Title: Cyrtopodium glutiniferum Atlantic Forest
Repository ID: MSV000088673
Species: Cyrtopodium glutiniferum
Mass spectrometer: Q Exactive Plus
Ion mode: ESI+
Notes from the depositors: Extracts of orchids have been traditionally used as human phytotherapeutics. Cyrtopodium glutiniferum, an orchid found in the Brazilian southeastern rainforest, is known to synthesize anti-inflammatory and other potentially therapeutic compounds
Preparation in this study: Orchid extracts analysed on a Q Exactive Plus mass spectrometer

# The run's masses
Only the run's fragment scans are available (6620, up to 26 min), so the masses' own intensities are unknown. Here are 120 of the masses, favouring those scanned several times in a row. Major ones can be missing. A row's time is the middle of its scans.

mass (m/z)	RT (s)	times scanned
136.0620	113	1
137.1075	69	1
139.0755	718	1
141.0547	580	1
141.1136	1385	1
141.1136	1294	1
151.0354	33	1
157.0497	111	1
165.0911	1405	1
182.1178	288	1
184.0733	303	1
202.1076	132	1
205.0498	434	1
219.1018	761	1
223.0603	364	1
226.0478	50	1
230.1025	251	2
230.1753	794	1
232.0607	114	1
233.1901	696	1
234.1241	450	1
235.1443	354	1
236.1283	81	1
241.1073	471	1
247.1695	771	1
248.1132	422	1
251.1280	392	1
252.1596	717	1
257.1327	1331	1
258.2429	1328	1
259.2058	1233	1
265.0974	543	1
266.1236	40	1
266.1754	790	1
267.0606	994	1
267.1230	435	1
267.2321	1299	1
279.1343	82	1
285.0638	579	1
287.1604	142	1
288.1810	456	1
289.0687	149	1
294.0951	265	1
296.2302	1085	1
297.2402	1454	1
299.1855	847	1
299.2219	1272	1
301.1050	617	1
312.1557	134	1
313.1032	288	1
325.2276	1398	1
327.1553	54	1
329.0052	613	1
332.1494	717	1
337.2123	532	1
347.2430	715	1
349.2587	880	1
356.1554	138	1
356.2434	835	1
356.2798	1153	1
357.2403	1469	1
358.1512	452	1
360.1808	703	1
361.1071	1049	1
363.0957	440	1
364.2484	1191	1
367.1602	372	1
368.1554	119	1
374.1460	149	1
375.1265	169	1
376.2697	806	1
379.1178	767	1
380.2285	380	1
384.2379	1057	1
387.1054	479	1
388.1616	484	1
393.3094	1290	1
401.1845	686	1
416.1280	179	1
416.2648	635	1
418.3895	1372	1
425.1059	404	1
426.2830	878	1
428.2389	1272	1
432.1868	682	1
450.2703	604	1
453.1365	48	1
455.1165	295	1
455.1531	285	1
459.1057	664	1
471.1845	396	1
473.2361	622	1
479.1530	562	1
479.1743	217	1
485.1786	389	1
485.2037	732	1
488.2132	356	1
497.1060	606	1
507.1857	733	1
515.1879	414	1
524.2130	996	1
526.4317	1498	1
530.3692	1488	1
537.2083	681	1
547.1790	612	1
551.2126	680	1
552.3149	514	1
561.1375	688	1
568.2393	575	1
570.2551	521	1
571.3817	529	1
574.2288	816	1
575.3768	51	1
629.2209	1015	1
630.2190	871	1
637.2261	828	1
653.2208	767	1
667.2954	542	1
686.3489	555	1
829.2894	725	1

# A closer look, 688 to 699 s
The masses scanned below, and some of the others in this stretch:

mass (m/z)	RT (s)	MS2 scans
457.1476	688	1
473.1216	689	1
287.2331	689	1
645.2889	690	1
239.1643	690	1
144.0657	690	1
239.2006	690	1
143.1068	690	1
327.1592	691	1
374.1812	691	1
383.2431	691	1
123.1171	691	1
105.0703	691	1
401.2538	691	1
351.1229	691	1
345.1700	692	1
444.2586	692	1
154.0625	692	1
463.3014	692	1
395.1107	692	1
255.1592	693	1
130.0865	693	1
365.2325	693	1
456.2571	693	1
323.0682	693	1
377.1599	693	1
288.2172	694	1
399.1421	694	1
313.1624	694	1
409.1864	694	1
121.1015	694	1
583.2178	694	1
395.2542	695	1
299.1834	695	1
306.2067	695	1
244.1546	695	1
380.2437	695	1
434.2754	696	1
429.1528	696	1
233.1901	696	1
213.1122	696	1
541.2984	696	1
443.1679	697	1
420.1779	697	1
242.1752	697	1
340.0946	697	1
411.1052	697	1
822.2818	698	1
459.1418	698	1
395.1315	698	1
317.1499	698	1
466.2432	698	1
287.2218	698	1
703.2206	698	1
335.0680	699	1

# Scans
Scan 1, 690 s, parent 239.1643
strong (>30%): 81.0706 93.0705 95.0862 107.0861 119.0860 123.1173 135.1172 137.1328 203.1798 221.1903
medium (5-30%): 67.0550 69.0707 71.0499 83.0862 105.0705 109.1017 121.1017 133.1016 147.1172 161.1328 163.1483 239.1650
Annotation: Ion C14H23O3+, likely [M+H]+ of C14H22O3; structure open. Confidence 0.74.
Peak assignments: 239.1650 C14H23O3+ precursor; 163.1483 C12H19+ (C2H4O3 lost); 161.1328 C12H17+ (C2H6O3 lost); 147.1172 C11H15+ (C3H8O3 lost); 137.1328 C10H17+; 135.1172 C10H15+; 133.1016 C10H13+; 123.1173 C9H15+; 121.1017 C9H13+; 119.0860 C9H11+; 109.1017 C8H13+; 107.0861 C8H11+; 105.0705 C8H9+; 95.0862 C7H11+; 93.0705 C7H9+; 83.0862 C6H11+; 81.0706 C6H9+; 71.0499 C4H7O+; 69.0707 C5H9+; 67.0550 C5H7+

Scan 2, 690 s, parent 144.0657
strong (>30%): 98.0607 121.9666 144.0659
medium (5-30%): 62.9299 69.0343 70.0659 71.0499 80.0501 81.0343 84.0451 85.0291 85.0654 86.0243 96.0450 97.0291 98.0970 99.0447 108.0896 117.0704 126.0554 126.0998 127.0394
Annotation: The ion is C6H10NO3+. Confidence 1.00.
Peak assignments: 144.0659 C6H10NO3+ precursor; 127.0394 C6H7O3+ (NH3 lost); 126.0554 C6H8NO2+ (H2O lost); 99.0447 C5H7O2+ (CH3NO lost); 98.0607 C5H8NO+ (CH2O2 lost); 97.0291 C5H5O2+ (CH5NO lost); 96.0450 C5H6NO+ (CH4O2 lost); 86.0243 C3H4NO2+ (C3H6O lost); 85.0654 C5H9O+ (CHNO2 lost); 85.0291 C4H5O2+ (C2H5NO lost); 84.0451 C4H6NO+ (C2H4O2 lost); 81.0343 C5H5O+ (CH5NO2 lost); 80.0501 C5H6N+ (CH2O2 + H2O lost); 71.0499 C4H7O+ (C2H3NO2 lost); 70.0659 C4H8N+ (C2H2O3 lost); 69.0343 C4H5O+ (C2H5NO2 lost)

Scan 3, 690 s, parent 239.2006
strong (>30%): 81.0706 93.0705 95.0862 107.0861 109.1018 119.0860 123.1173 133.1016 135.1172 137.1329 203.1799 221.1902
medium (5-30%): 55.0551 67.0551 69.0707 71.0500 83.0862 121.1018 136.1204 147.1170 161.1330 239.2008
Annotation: The ion is C15H27O2+. Confidence 1.00.
Peak assignments: 239.2008 C15H27O2+ precursor; 221.1902 C15H25O+ (H2O lost); 203.1799 C15H23+ (2 H2O lost); 161.1330 C12H17+; 137.1329 C10H17+; 135.1172 C10H15+; 123.1173 C9H15+; 121.1018 C9H13+; 119.0860 C9H11+; 109.1018 C8H13+; 107.0861 C8H11+; 95.0862 C7H11+; 93.0705 C7H9+; 83.0862 C6H11+; 81.0706 C6H9+; 71.0500 C4H7O+; 69.0707 C5H9+; 67.0551 C5H7+; 55.0551 C4H7+

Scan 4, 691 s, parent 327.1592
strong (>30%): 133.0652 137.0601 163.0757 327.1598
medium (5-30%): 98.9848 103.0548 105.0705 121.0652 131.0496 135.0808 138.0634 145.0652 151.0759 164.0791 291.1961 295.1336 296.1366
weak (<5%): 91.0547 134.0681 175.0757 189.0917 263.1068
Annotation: The ion is C20H23O4+. Confidence 1.00.
Peak assignments: 327.1598 C20H23O4+ precursor; 295.1336 C19H19O3+ (CH4O lost); 263.1068 C18H15O2+; 175.0757 C11H11O2+; 163.0757 C10H11O2+; 151.0759 C9H11O2+; 145.0652 C10H9O+; 137.0601 C8H9O2+; 135.0808 C9H11O+; 133.0652 C9H9O+; 131.0496 C9H7O+; 121.0652 C8H9O+; 105.0705 C8H9+; 103.0548 C8H7+; 91.0547 C7H7+

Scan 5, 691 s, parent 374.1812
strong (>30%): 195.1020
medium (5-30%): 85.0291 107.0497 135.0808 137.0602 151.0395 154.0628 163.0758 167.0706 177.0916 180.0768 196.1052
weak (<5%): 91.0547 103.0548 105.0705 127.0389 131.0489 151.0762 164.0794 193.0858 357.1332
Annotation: Ion C17H28NO8+, likely [M+NH4]+ of C17H24O8; structure open. Confidence 0.99. Class: Organooxygen compounds.
Peak assignments: 195.1020 C11H15O3+; 177.0916 C11H13O2+; 167.0706 C9H11O3+; 163.0758 C10H11O2+; 154.0628 C8H10O3+•; 151.0395 C8H7O3+; 137.0602 C8H9O2+; 135.0808 C9H11O+; 107.0497 C7H7O+; 103.0548 C8H7+; 85.0291 C4H5O2+

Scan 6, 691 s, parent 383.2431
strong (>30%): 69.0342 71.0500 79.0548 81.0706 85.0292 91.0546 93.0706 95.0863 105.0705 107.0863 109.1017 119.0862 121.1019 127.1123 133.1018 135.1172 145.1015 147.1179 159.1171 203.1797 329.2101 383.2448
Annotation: The ion is C21H35O6+. Confidence 0.99. Class: Prenol lipids.
Peak assignments: 383.2448 C21H35O6+ precursor; 203.1797 C15H23+; 159.1171 C12H15+; 147.1179 C11H15+; 145.1015 C11H13+; 135.1172 C10H15+; 133.1018 C10H13+; 127.1123 C8H15O+; 121.1019 C9H13+; 119.0862 C9H11+; 109.1017 C8H13+; 107.0863 C8H11+; 105.0705 C8H9+; 95.0863 C7H11+; 93.0706 C7H9+; 91.0546 C7H7+; 85.0292 C4H5O2+; 81.0706 C6H9+; 79.0548 C6H7+; 71.0500 C4H7O+; 69.0342 C4H5O+

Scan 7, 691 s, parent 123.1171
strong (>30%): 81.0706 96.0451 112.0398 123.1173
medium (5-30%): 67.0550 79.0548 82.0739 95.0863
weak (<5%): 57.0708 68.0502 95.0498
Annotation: The ion is C9H15+. Confidence 1.00.
Peak assignments: 123.1173 C9H15+ precursor; 95.0863 C7H11+ (C2H4 lost); 81.0706 C6H9+ (C3H6 lost); 79.0548 C6H7+ (C3H8 lost); 67.0550 C5H7+ (C4H8 lost)

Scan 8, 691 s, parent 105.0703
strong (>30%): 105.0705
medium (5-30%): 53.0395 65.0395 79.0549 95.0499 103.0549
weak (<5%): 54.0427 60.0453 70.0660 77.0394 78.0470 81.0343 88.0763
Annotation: The ion is C8H9+. Confidence 1.00.
Peak assignments: 105.0705 C8H9+ precursor; 79.0549 C6H7+ (C2H2 lost); 78.0470 C6H6+•; 77.0394 C6H5+ (C2H4 lost); 65.0395 C5H5+ (C3H4 lost); 53.0395 C4H5+ (C4H4 lost)

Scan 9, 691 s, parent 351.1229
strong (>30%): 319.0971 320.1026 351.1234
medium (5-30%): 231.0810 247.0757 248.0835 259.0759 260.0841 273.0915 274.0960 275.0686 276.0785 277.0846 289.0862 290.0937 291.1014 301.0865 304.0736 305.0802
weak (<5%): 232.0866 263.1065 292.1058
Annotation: The ion is C21H19O5+. Confidence 1.00.
Peak assignments: 351.1234 C21H19O5+ precursor; 319.0971 C20H15O4+ (CH4O lost); 304.0736 C19H12O4+•; 301.0865 C20H13O3+; 289.0862 C19H13O3+ (C2H6O2 lost); 276.0785 C18H12O3+•; 273.0915 C19H13O2+ (C2H6O3 lost); 259.0759 C18H11O2+ (C3H8O3 lost); 248.0835 C17H12O2+•; 247.0757 C17H11O2+; 231.0810 C17H11O+

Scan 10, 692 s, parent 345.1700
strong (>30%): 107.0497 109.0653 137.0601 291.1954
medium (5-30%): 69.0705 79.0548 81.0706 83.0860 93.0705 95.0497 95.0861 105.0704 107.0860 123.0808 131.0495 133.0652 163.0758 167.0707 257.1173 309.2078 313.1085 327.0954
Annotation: Ion C20H25O5+, likely [M+H]+ of C20H24O5; structure open. Confidence 0.93.
Peak assignments: 167.0707 C9H11O3+; 163.0758 C10H11O2+; 137.0601 C8H9O2+; 133.0652 C9H9O+; 131.0495 C9H7O+; 123.0808 C8H11O+; 109.0653 C7H9O+; 107.0860 C8H11+; 107.0497 C7H7O+; 105.0704 C8H9+; 95.0861 C7H11+; 95.0497 C6H7O+; 93.0705 C7H9+; 83.0860 C6H11+; 81.0706 C6H9+; 79.0548 C6H7+; 69.0705 C5H9+

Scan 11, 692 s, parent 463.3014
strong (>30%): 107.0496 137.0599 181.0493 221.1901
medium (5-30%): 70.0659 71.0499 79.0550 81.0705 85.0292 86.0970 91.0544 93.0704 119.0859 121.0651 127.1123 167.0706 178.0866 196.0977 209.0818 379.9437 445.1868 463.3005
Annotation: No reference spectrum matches. No confident formula. Fragments with one fitting formula: 127.1123 C8H15O+, 121.0651 C8H9O+, 119.0859 C9H11+, 107.0496 C7H7O+, 93.0704 C7H9+, 91.0544 C7H7+, 86.0970 C5H12N+, 85.0292 C4H5O2+, 81.0705 C6H9+, 79.0550 C6H7+, 71.0499 C4H7O+, 70.0659 C4H8N+. Often a marker: 86.0970 (leucine or isoleucine immonium); isomers are possible.

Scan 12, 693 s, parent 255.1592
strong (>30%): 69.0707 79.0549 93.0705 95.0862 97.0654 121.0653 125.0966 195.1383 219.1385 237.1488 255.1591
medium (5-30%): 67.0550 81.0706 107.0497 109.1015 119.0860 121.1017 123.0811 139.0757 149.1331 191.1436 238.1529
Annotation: The ion is C14H23O4+. Confidence 0.99.
Peak assignments: 255.1591 C14H23O4+ precursor; 237.1488 C14H21O3+ (H2O lost); 219.1385 C14H19O2+ (2 H2O lost); 195.1383 C12H19O2+ (C2H4O2 lost); 191.1436 C13H19O+ (CH2O2 + H2O lost); 149.1331 C11H17+; 139.0757 C8H11O2+; 125.0966 C8H13O+; 123.0811 C8H11O+; 121.1017 C9H13+; 121.0653 C8H9O+; 119.0860 C9H11+; 109.1015 C8H13+; 107.0497 C7H7O+; 97.0654 C6H9O+; 95.0862 C7H11+; 93.0705 C7H9+; 81.0706 C6H9+; 79.0549 C6H7+; 69.0707 C5H9+; 67.0550 C5H7+

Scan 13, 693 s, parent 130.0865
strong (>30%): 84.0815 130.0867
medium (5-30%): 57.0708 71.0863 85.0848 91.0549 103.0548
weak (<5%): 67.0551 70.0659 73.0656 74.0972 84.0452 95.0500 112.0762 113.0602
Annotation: Ion C6H12NO2+, likely [M+H]+ of C6H11NO2; structure open. Confidence 0.91.
Peak assignments: 130.0867 C6H12NO2+ precursor; 84.0815 C5H10N+ (CH2O2 lost); 74.0972 C4H12N+ (C2O2 lost); 71.0863 C5H11+ (CHNO2 lost); 57.0708 C4H9+ (C2H3NO2 lost)

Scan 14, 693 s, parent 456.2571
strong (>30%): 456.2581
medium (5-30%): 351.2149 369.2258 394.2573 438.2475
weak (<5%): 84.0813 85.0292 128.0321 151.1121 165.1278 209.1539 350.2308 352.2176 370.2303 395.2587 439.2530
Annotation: Ion C21H39NNaO8+, likely [M+Na]+ of C21H39NO8; structure open. Confidence 0.96.
Peak assignments: 456.2581 C21H39NNaO8+ precursor; 438.2475 C21H37NNaO7+ (H2O lost); 394.2573 C20H37NNaO5+ (CH2O3 lost); 369.2258 C18H34NaO6+ (C3H5NO2 lost); 351.2149 C18H32NaO5+; 209.1539 C13H21O2+; 165.1278 C11H17O+; 151.1121 C10H15O+; 128.0321 C3H7NNaO3+

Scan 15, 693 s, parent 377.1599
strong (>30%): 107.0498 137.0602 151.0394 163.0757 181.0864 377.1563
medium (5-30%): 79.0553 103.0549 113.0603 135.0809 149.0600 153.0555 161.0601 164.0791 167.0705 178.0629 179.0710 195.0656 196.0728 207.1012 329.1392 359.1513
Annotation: Ion C20H25O7+, likely [M+H]+ of C20H24O7; structure open. Confidence 0.89.
Peak assignments: 359.1513 C20H23O6+ (H2O lost); 329.1392 C19H21O5+ (CH4O2 lost); 195.0656 C10H11O4+; 181.0864 C10H13O3+; 179.0710 C10H11O3+; 178.0629 C10H10O3+•; 167.0705 C9H11O3+; 163.0757 C10H11O2+; 161.0601 C10H9O2+; 153.0555 C8H9O3+; 151.0394 C8H7O3+; 149.0600 C9H9O2+; 137.0602 C8H9O2+; 135.0809 C9H11O+; 113.0603 C6H9O2+; 107.0498 C7H7O+; 103.0549 C8H7+; 79.0553 C6H7+
Ranked candidates for C20H24O7 [M+H]+: COc1cc(C(=O)C(CO)Oc2ccc(CCCO)cc2OC)ccc1O (in silico), p=0.14; not listed, p=0.86

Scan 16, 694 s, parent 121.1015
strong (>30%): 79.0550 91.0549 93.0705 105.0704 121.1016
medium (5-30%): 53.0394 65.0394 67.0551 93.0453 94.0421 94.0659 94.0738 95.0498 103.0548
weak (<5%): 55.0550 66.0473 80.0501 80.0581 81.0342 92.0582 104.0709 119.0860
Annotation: The ion is C9H13+. Confidence 0.96.
Peak assignments: 121.1016 C9H13+ precursor; 105.0704 C8H9+ (CH4 lost); 93.0705 C7H9+ (C2H4 lost); 91.0549 C7H7+ (C2H6 lost); 79.0550 C6H7+ (C3H6 lost); 67.0551 C5H7+ (C4H6 lost); 65.0394 C5H5+ (C4H8 lost); 53.0394 C4H5+ (C5H8 lost)

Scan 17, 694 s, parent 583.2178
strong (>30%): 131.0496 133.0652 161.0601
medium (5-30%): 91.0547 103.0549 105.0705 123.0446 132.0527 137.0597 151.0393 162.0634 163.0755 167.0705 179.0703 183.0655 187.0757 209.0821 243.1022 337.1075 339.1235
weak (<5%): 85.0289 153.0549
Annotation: The ion is C31H35O11+. Confidence 0.93.
Peak assignments: 339.1235 C20H19O5+; 337.1075 C20H17O5+; 243.1022 C15H15O3+; 209.0821 C11H13O4+; 187.0757 C12H11O2+; 183.0655 C9H11O4+; 179.0703 C10H11O3+; 167.0705 C9H11O3+; 163.0755 C10H11O2+; 161.0601 C10H9O2+; 153.0549 C8H9O3+; 151.0393 C8H7O3+; 137.0597 C8H9O2+; 133.0652 C9H9O+; 131.0496 C9H7O+; 123.0446 C7H7O2+; 105.0705 C8H9+; 103.0549 C8H7+; 91.0547 C7H7+; 85.0289 C4H5O2+

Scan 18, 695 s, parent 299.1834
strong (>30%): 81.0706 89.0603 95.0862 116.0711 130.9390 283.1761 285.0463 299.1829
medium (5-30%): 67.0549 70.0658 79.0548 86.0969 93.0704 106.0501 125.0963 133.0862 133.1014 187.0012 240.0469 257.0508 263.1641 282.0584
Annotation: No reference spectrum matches. No confident formula. Neutral losses: 2 H2O to 263.1641. Fragments with one fitting formula: 133.1014 C10H13+, 133.0862 C6H13O3+, 106.0501 C3H8NO3+, 95.0862 C7H11+, 93.0704 C7H9+, 89.0603 C4H9O2+, 86.0969 C5H12N+, 81.0706 C6H9+, 79.0548 C6H7+, 70.0658 C4H8N+, 67.0549 C5H7+. Often a marker: 133.0862 (polyethylene glycol unit), 89.0603 (polyethylene glycol unit), 86.0969 (leucine or isoleucine immonium); isomers are possible.

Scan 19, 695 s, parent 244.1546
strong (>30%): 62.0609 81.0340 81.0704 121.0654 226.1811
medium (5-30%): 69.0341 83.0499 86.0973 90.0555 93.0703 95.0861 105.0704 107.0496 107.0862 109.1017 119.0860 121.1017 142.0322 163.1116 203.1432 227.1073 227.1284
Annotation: The ion is C12H22NO4+. Confidence 0.98.
Peak assignments: 227.1284 C12H19O4+ (NH3 lost); 163.1116 C11H15O+; 121.1017 C9H13+; 121.0654 C8H9O+; 119.0860 C9H11+; 109.1017 C8H13+; 107.0862 C8H11+; 107.0496 C7H7O+; 105.0704 C8H9+; 95.0861 C7H11+; 93.0703 C7H9+; 83.0499 C5H7O+; 81.0704 C6H9+; 81.0340 C5H5O+; 69.0341 C4H5O+

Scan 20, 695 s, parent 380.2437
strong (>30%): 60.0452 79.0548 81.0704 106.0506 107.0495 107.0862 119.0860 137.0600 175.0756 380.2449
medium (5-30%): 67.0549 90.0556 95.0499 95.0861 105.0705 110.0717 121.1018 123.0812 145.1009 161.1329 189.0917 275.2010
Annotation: The ion is C21H34NO5+. Confidence 0.99.
Peak assignments: 380.2449 C21H34NO5+ precursor; 275.2010 C18H27O2+; 189.0917 C12H13O2+; 175.0756 C11H11O2+; 161.1329 C12H17+; 145.1009 C11H13+; 137.0600 C8H9O2+; 123.0812 C8H11O+; 121.1018 C9H13+; 119.0860 C9H11+; 107.0862 C8H11+; 107.0495 C7H7O+; 106.0506 C3H8NO3+; 105.0705 C8H9+; 95.0861 C7H11+; 95.0499 C6H7O+; 90.0556 C3H8NO2+; 81.0704 C6H9+; 79.0548 C6H7+; 67.0549 C5H7+; 60.0452 C2H6NO+

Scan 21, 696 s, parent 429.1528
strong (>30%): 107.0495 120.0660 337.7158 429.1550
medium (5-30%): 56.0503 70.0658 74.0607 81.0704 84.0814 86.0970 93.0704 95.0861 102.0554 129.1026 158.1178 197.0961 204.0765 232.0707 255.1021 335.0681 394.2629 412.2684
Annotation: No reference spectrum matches. No confident formula. Fragments with one fitting formula: 158.1178 C8H16NO2+, 129.1026 C6H13N2O+, 120.0660 C4H10NO3+, 107.0495 C7H7O+, 102.0554 C4H8NO2+, 95.0861 C7H11+, 93.0704 C7H9+, 86.0970 C5H12N+, 84.0814 C5H10N+, 81.0704 C6H9+, 74.0607 C3H8NO+, 70.0658 C4H8N+. Often a marker: 86.0970 (leucine or isoleucine immonium), 84.0814 (lysine or pipecolate immonium), 70.0658 (proline immonium); isomers are possible.

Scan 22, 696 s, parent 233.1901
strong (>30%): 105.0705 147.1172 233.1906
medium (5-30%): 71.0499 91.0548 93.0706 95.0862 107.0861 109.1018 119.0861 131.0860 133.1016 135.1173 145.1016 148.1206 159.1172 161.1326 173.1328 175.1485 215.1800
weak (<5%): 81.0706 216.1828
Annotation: The ion is C16H25O+. Confidence 1.00.
Peak assignments: 233.1906 C16H25O+ precursor; 215.1800 C16H23+ (H2O lost); 175.1485 C13H19+ (C3H6O lost); 173.1328 C13H17+ (C3H8O lost); 161.1326 C12H17+ (C4H8O lost); 159.1172 C12H15+ (C4H10O lost); 147.1172 C11H15+ (C5H10O lost); 145.1016 C11H13+ (C5H12O lost); 135.1173 C10H15+ (C6H10O lost); 133.1016 C10H13+; 131.0860 C10H11+; 119.0861 C9H11+; 109.1018 C8H13+; 107.0861 C8H11+; 105.0705 C8H9+; 95.0862 C7H11+; 93.0706 C7H9+; 91.0548 C7H7+; 81.0706 C6H9+; 71.0499 C4H7O+

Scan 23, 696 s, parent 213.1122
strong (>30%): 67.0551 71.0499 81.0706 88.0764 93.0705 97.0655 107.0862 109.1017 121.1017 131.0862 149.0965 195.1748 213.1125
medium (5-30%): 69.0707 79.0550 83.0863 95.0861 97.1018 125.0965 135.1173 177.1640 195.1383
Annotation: The ion is C11H17O4+. Confidence 0.99.
Peak assignments: 213.1125 C11H17O4+ precursor; 149.0965 C10H13O+ (CH2O2 + H2O lost); 135.1173 C10H15+ (CH2O4 lost); 131.0862 C10H11+; 125.0965 C8H13O+ (C3H4O3 lost); 121.1017 C9H13+ (C2H4O4 lost); 109.1017 C8H13+; 107.0862 C8H11+; 97.1018 C7H13+; 97.0655 C6H9O+; 95.0861 C7H11+; 93.0705 C7H9+; 83.0863 C6H11+; 81.0706 C6H9+; 79.0550 C6H7+; 71.0499 C4H7O+; 69.0707 C5H9+; 67.0551 C5H7+

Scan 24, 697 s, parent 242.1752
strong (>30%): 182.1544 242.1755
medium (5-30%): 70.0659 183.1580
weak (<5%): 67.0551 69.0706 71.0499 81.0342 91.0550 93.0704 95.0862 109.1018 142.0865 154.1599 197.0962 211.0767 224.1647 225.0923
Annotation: Ion C13H24NO3+, likely [M+H]+ of C13H23NO3; structure open. Confidence 0.75.
Peak assignments: 242.1755 C13H24NO3+ precursor; 224.1647 C13H22NO2+ (H2O lost); 182.1544 C11H20NO+ (C2H4O2 lost); 95.0862 C7H11+; 71.0499 C4H7O+; 70.0659 C4H8N+

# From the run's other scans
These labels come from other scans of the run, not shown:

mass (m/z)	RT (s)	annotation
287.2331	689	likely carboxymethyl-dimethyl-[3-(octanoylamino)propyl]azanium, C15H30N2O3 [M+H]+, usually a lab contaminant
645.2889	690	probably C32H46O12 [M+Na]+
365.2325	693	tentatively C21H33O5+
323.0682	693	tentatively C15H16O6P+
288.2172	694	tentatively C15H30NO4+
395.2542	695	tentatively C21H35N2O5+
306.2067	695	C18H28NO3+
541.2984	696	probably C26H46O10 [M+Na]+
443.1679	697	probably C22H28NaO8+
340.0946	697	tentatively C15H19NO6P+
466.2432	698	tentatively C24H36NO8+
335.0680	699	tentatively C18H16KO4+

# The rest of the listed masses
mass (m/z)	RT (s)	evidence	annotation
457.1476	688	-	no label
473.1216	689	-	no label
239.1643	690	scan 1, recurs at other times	probably C14H22O3 [M+H]+ (perhaps background, or a peak's tail)
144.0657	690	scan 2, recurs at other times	C6H10NO3+ (perhaps background, or a peak's tail)
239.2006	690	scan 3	C15H27O2+
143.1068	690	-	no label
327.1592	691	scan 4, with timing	probably [M+H-H2O]+ of the molecule that gives 345.1700 (C20H24O5)
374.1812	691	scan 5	probably C17H24O8 [M+NH4]+
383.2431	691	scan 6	C21H35O6+
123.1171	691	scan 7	C9H15+
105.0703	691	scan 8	C8H9+
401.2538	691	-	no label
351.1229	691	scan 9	C21H19O5+
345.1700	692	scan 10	probably C20H24O5 [M+H]+
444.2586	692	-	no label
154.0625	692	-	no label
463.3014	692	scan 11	no label
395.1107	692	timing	probably [M+K]+ of the molecule that gives 374.1812 (C17H24O8)
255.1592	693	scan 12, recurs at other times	C14H23O4+ (perhaps background, or a peak's tail)
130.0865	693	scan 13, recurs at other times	probably C6H11NO2 [M+H]+ (perhaps background, or a peak's tail)
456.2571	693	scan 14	probably C21H39NO8 [M+Na]+
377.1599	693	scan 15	probably C20H24O7 [M+H]+
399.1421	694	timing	probably [M+Na]+ of the molecule that gives 377.1599 (C20H24O7)
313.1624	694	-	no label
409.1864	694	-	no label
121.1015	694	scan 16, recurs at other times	C9H13+ (perhaps background, or a peak's tail)
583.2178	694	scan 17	C31H35O11+
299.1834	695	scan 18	no label
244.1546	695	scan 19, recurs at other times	C12H22NO4+ (perhaps background, or a peak's tail)
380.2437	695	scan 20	C21H34NO5+
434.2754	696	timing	probably [M+H]+ of the molecule that gives 456.2571 (C21H39NO8)
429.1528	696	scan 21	no label
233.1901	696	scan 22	C16H25O+
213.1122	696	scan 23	C11H17O4+
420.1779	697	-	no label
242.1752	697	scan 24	probably C13H23NO3 [M+H]+
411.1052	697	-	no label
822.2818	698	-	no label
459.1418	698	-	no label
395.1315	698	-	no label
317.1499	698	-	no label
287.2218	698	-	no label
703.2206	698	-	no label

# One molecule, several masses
- At 691 s, 2 masses probably come from one molecule, C17H24O8: 374.1812 [M+NH4]+ and 395.1107 [M+K]+.
- At 692 s, 2 masses probably come from one molecule, C20H24O5: 345.1700 [M+H]+ and 327.1592 [M+H-H2O]+.
- At 693 s, 2 masses probably come from one molecule, C21H39NO8: 456.2571 [M+Na]+ and 434.2754 [M+H]+.
- At 693 s, 2 masses probably come from one molecule, C20H24O7: 377.1599 [M+H]+ and 399.1421 [M+Na]+.